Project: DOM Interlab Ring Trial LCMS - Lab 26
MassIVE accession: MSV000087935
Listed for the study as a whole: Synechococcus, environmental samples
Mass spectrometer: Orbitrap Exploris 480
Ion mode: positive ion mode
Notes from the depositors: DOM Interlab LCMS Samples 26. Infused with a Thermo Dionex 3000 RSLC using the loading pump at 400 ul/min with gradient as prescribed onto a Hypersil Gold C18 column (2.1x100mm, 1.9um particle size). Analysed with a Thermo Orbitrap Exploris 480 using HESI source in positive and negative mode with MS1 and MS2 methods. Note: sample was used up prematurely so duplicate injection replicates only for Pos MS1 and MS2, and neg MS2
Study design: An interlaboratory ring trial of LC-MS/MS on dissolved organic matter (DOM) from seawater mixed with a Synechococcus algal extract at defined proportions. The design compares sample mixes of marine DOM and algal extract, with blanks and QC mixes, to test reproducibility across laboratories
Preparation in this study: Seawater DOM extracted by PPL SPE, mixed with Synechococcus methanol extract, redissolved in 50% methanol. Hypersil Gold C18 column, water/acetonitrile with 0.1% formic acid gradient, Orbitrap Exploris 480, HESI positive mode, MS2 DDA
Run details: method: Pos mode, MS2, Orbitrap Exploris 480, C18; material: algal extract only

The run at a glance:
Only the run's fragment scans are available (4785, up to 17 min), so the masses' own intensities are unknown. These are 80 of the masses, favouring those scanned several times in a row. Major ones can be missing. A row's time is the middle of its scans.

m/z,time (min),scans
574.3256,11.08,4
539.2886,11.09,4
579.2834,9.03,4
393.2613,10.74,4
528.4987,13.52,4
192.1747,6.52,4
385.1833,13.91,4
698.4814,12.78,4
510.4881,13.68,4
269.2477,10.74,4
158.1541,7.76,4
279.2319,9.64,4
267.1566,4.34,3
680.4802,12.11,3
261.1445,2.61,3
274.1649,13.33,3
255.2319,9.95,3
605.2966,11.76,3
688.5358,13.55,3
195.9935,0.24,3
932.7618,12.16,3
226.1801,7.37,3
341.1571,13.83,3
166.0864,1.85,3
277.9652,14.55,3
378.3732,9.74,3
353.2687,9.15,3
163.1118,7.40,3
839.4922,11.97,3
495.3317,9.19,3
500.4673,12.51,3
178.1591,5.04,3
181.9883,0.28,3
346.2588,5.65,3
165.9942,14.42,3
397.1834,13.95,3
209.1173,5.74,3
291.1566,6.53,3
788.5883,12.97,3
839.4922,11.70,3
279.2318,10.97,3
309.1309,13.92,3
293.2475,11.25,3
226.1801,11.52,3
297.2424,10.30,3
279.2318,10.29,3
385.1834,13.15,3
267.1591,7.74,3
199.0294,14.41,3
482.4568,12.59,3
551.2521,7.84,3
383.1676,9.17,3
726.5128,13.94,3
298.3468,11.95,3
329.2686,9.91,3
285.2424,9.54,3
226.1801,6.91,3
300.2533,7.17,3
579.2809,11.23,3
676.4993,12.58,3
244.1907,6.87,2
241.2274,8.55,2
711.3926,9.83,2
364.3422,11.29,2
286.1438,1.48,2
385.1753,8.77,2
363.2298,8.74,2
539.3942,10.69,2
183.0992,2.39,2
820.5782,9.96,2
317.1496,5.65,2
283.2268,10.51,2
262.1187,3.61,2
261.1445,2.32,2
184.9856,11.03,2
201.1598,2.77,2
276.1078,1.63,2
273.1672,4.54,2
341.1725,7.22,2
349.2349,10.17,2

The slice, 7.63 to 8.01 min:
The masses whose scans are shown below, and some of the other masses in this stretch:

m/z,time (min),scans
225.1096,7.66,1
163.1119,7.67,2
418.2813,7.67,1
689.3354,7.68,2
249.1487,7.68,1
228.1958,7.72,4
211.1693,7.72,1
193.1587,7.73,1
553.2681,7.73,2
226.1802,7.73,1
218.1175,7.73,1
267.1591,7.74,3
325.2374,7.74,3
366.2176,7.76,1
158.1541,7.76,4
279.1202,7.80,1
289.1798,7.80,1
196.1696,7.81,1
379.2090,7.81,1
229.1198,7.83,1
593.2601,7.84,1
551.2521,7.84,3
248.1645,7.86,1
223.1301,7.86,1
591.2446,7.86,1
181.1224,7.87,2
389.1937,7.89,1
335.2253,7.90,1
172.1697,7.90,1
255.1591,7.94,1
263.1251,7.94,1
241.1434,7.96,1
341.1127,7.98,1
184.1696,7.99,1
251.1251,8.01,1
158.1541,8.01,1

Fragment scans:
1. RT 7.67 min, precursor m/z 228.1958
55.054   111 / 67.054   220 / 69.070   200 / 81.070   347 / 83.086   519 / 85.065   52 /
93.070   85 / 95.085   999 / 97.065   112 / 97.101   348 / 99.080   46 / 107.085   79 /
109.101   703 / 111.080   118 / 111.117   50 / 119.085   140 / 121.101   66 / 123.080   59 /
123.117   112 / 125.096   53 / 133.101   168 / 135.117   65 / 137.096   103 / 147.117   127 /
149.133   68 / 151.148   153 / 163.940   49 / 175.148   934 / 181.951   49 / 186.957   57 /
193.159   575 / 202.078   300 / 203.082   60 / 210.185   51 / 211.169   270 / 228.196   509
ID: Composition C13H26NO2+; not identified further. Class: Fatty Acyls.
Assigned peaks:
  228.196: precursor
  211.169: C13H23O2+
  210.185: C13H24NO+
  193.159: C13H21O+
  175.148: C13H19+
  151.148: C11H19+
  149.133: C11H17+
  147.117: C11H15+
  135.117: C10H15+
  133.101: C10H13+
  125.096: C8H13O+
  123.117: C9H15+
  123.080: C8H11O+
  121.101: C9H13+
  119.085: C9H11+
  111.117: C8H15+
  111.080: C7H11O+
  109.101: C8H13+
  107.085: C8H11+
  99.080: C6H11O+
  97.101: C7H13+
  97.065: C6H9O+
  95.085: C7H11+
  93.070: C7H9+
  85.065: C5H9O+
  83.086: C6H11+
  81.070: C6H9+
  69.070: C5H9+
  67.054: C5H7+
  55.054: C4H7+

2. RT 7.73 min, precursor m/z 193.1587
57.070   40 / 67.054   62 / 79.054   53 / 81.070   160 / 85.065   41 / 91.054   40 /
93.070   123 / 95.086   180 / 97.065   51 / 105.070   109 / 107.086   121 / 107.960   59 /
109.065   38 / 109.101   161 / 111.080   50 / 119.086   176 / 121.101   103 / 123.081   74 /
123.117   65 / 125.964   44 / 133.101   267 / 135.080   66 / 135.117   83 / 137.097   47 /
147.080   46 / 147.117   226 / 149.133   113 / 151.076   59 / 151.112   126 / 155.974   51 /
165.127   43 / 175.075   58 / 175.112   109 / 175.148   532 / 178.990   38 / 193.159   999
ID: Composition C13H21O+; not identified further. Possibly formed in the source.
Assigned peaks:
  193.159: precursor
  175.148: C13H19+
  165.127: C11H17O+
  151.112: C10H15O+
  149.133: C11H17+
  147.117: C11H15+
  137.097: C9H13O+
  135.117: C10H15+
  135.080: C9H11O+
  133.101: C10H13+
  123.117: C9H15+
  123.081: C8H11O+
  121.101: C9H13+
  119.086: C9H11+
  111.080: C7H11O+
  109.101: C8H13+
  109.065: C7H9O+
  107.086: C8H11+
  105.070: C8H9+
  97.065: C6H9O+
  95.086: C7H11+
  93.070: C7H9+
  91.054: C7H7+
  85.065: C5H9O+
  81.070: C6H9+
  79.054: C6H7+
  67.054: C5H7+
  57.070: C4H9+

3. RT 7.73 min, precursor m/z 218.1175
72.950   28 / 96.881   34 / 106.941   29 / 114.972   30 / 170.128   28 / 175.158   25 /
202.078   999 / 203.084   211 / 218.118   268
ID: Ion formula probably C13H16NO2+. Another ion of the same compound would help confirm this. Some main peaks are unassigned, so the spectrum may be mixed.

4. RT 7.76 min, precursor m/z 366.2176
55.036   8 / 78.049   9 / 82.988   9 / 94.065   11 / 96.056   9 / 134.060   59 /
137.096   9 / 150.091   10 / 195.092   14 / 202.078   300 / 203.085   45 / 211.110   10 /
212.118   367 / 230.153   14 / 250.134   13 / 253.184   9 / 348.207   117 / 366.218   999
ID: Ion formula probably C22H28N3O2+.
Assigned peaks:
  366.218: precursor
  348.207: C22H26N3O+
  212.118: C13H14N3+
  134.060: C8H8NO+

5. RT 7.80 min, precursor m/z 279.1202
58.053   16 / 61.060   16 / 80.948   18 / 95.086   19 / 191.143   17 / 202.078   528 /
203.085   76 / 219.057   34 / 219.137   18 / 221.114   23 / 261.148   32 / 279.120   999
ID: Composition C13H20NaO5+; not identified further. Another ion of the same compound would help confirm this.

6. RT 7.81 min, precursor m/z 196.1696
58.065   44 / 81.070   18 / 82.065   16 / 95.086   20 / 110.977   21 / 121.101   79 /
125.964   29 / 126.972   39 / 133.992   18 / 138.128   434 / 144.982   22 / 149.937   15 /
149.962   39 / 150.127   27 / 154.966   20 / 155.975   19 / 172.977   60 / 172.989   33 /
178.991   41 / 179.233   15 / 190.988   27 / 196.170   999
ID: Ion formula probably C12H22NO+.
Assigned peaks:
  196.170: precursor
  150.127: C10H16N+
  138.128: C9H16N+
  121.101: C9H13+
  95.086: C7H11+
  81.070: C6H9+
  58.065: C3H8N+

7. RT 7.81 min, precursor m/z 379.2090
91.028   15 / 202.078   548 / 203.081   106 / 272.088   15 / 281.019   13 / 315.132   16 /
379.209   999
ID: No confident match or formula.

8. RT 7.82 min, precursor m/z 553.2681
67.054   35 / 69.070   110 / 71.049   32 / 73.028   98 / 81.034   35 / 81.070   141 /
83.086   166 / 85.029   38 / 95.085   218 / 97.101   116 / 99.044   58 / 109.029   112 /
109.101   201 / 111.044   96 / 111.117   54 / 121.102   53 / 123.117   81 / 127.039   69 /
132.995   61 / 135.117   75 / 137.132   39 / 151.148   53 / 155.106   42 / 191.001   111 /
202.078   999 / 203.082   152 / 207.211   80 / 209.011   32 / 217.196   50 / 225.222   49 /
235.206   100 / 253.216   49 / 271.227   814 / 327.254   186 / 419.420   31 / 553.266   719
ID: Ranked ion formulas (unconfirmed): C23H39F2N4O9+ 0.89; C25H45O11S+ 0.10. The first would be C23H38F2N4O9 as [M+H]+. If C23H39F2N4O9+: fragments: 271.227 C16H31O3+, 253.216 C16H29O2+, 225.222 C15H29O+, 207.211 C15H27+, 191.001 C4HF2N4O3+, 155.106 C9H15O2+, 151.148 C11H19+, 135.117 C10H15+, 123.117 C9H15+, 111.117 C8H15+, 111.044 C6H7O2+, 109.101 C8H13+, 109.029 C6H5O2+, 99.044 C5H7O2+, 97.101 C7H13+, 95.085 C7H11+, 83.086 C6H11+, 81.070 C6H9+, 73.028 C3H5O2+, 69.070 C5H9+.

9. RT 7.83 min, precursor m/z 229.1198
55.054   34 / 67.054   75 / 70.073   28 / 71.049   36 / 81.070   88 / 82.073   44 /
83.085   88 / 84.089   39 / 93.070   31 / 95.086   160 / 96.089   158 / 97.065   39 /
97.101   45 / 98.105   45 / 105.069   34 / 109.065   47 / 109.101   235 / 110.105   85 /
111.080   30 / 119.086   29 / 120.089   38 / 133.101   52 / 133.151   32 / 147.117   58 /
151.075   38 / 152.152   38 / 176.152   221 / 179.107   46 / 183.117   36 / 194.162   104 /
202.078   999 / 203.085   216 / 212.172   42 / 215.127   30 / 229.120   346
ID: Composition C13H18NaO2+; not identified further. Another ion of the same compound would help confirm this. Some main peaks are unassigned, so the spectrum may be mixed.

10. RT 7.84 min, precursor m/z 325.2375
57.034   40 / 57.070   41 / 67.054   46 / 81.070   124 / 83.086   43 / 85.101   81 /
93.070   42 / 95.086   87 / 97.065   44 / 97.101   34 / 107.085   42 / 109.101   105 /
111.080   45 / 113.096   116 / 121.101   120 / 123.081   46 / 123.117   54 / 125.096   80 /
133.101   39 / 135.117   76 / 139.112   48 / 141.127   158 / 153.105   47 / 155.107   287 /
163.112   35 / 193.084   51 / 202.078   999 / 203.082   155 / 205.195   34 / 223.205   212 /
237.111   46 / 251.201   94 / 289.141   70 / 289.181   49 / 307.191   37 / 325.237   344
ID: Ion formula probably C19H33O4+.

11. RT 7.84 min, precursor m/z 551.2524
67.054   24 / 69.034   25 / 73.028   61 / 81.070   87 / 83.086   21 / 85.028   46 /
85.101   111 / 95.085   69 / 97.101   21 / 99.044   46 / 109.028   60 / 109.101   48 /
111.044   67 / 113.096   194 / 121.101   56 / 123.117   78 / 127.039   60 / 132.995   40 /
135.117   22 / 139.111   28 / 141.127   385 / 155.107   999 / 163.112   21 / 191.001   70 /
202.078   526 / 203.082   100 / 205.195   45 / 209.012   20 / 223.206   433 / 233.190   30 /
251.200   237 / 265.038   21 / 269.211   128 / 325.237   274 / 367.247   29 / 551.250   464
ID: Formula only (level 4): C23H36F2N4O9, [M+H]+.
Assigned peaks:
  551.250: precursor
  325.237: C19H33O4+
  269.211: C16H29O3+
  251.200: C16H27O2+
  223.206: C15H27O+
  191.001: C4HF2N4O3+
  155.107: C9H15O2+
  141.127: C9H17O+
  127.039: C6H7O3+
  123.117: C9H15+
  121.101: C9H13+
  113.096: C7H13O+
  111.044: C6H7O2+
  109.101: C8H13+
  109.028: C6H5O2+
  99.044: C5H7O2+
  95.085: C7H11+
  85.101: C6H13+
  85.028: C4H5O2+
  81.070: C6H9+
  73.028: C3H5O2+

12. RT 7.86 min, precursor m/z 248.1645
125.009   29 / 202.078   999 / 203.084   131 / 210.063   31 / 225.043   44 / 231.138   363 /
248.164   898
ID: Ion formula probably C15H22NO2+.

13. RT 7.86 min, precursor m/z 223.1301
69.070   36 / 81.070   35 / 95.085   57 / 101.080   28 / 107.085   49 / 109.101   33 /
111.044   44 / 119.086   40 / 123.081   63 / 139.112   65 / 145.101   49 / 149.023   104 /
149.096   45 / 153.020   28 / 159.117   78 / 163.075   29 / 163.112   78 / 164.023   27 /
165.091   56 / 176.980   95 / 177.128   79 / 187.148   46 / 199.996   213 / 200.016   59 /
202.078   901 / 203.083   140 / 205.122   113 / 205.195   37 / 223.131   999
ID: Ion formula probably C11H20NaO3+. Another ion of the same compound would help confirm this. Some main peaks are unassigned, so the spectrum may be mixed.

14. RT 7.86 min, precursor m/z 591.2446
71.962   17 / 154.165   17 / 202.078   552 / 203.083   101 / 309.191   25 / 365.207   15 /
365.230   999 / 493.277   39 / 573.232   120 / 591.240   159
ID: Ranked ion formulas (unconfirmed): C25H44NaO12S+ 0.09.

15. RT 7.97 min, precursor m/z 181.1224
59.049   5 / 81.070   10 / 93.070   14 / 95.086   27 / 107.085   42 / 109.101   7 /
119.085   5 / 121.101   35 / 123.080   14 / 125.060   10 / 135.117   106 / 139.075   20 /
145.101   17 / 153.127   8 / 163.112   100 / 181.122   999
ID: [M+H]+ of Dihydroactinidiolide (C11H16O2); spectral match. CC1(C)CCCC2(C)OC(=O)C=C12.
Assigned peaks:
  181.122: precursor
  163.112: C11H15O+
  153.127: C10H17O+
  145.101: C11H13+
  139.075: C8H11O2+
  135.117: C10H15+
  125.060: C7H9O2+
  123.080: C8H11O+
  121.101: C9H13+
  119.085: C9H11+
  109.101: C8H13+
  107.085: C8H11+
  95.086: C7H11+
  93.070: C7H9+
  81.070: C6H9+
  59.049: C3H7O+

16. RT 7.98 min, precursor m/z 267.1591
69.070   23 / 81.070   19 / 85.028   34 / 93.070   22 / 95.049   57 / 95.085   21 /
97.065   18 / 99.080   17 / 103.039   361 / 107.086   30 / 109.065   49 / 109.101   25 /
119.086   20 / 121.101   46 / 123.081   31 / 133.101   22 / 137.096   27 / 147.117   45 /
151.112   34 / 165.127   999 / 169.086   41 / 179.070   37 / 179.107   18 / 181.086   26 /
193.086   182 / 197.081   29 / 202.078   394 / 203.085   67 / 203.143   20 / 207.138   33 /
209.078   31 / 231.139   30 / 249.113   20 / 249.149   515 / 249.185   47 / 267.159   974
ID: Composition C15H23O4+; not identified further.
Assigned peaks:
  267.159: precursor
  249.149: C15H21O3+
  193.086: C11H13O3+
  169.086: C9H13O3+
  165.127: C11H17O+
  147.117: C11H15+
  121.101: C9H13+
  109.065: C7H9O+
  103.039: C4H7O3+
  95.049: C6H7O+

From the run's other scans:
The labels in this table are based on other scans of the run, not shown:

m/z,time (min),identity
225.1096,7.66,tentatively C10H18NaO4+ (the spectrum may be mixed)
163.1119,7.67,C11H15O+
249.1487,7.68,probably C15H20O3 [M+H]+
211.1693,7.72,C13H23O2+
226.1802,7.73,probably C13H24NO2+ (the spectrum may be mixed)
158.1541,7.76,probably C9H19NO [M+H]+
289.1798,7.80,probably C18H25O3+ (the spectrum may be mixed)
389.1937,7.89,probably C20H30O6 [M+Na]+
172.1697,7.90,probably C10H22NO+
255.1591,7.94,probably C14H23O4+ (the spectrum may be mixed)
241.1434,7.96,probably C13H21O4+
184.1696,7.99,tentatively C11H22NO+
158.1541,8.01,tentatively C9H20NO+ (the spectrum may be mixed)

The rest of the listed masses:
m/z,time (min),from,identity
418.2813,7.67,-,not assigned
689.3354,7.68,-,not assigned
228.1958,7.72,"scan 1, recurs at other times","C13H26NO2+ (perhaps background, or a peak's tail)"
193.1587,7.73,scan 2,C13H21O+
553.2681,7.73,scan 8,not assigned
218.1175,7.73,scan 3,tentatively C13H16NO2+ (the spectrum may be mixed)
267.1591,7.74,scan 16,C15H23O4+
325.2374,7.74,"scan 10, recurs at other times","tentatively C19H33O4+ (perhaps background, or a peak's tail)"
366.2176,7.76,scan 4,tentatively C22H28N3O2+
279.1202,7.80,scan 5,probably C13H20NaO5+
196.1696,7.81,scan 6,tentatively C12H22NO+
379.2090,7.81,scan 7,not assigned
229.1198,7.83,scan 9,probably C13H18NaO2+ (the spectrum may be mixed)
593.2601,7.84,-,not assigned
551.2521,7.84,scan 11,probably C23H36F2N4O9 [M+H]+
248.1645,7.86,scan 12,tentatively C15H22NO2+
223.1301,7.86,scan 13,tentatively C11H20NaO3+ (the spectrum may be mixed)
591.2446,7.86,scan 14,not assigned
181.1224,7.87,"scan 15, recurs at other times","putatively Dihydroactinidiolide, C11H16O2 [M+H]+ (perhaps background, or a peak's tail)"
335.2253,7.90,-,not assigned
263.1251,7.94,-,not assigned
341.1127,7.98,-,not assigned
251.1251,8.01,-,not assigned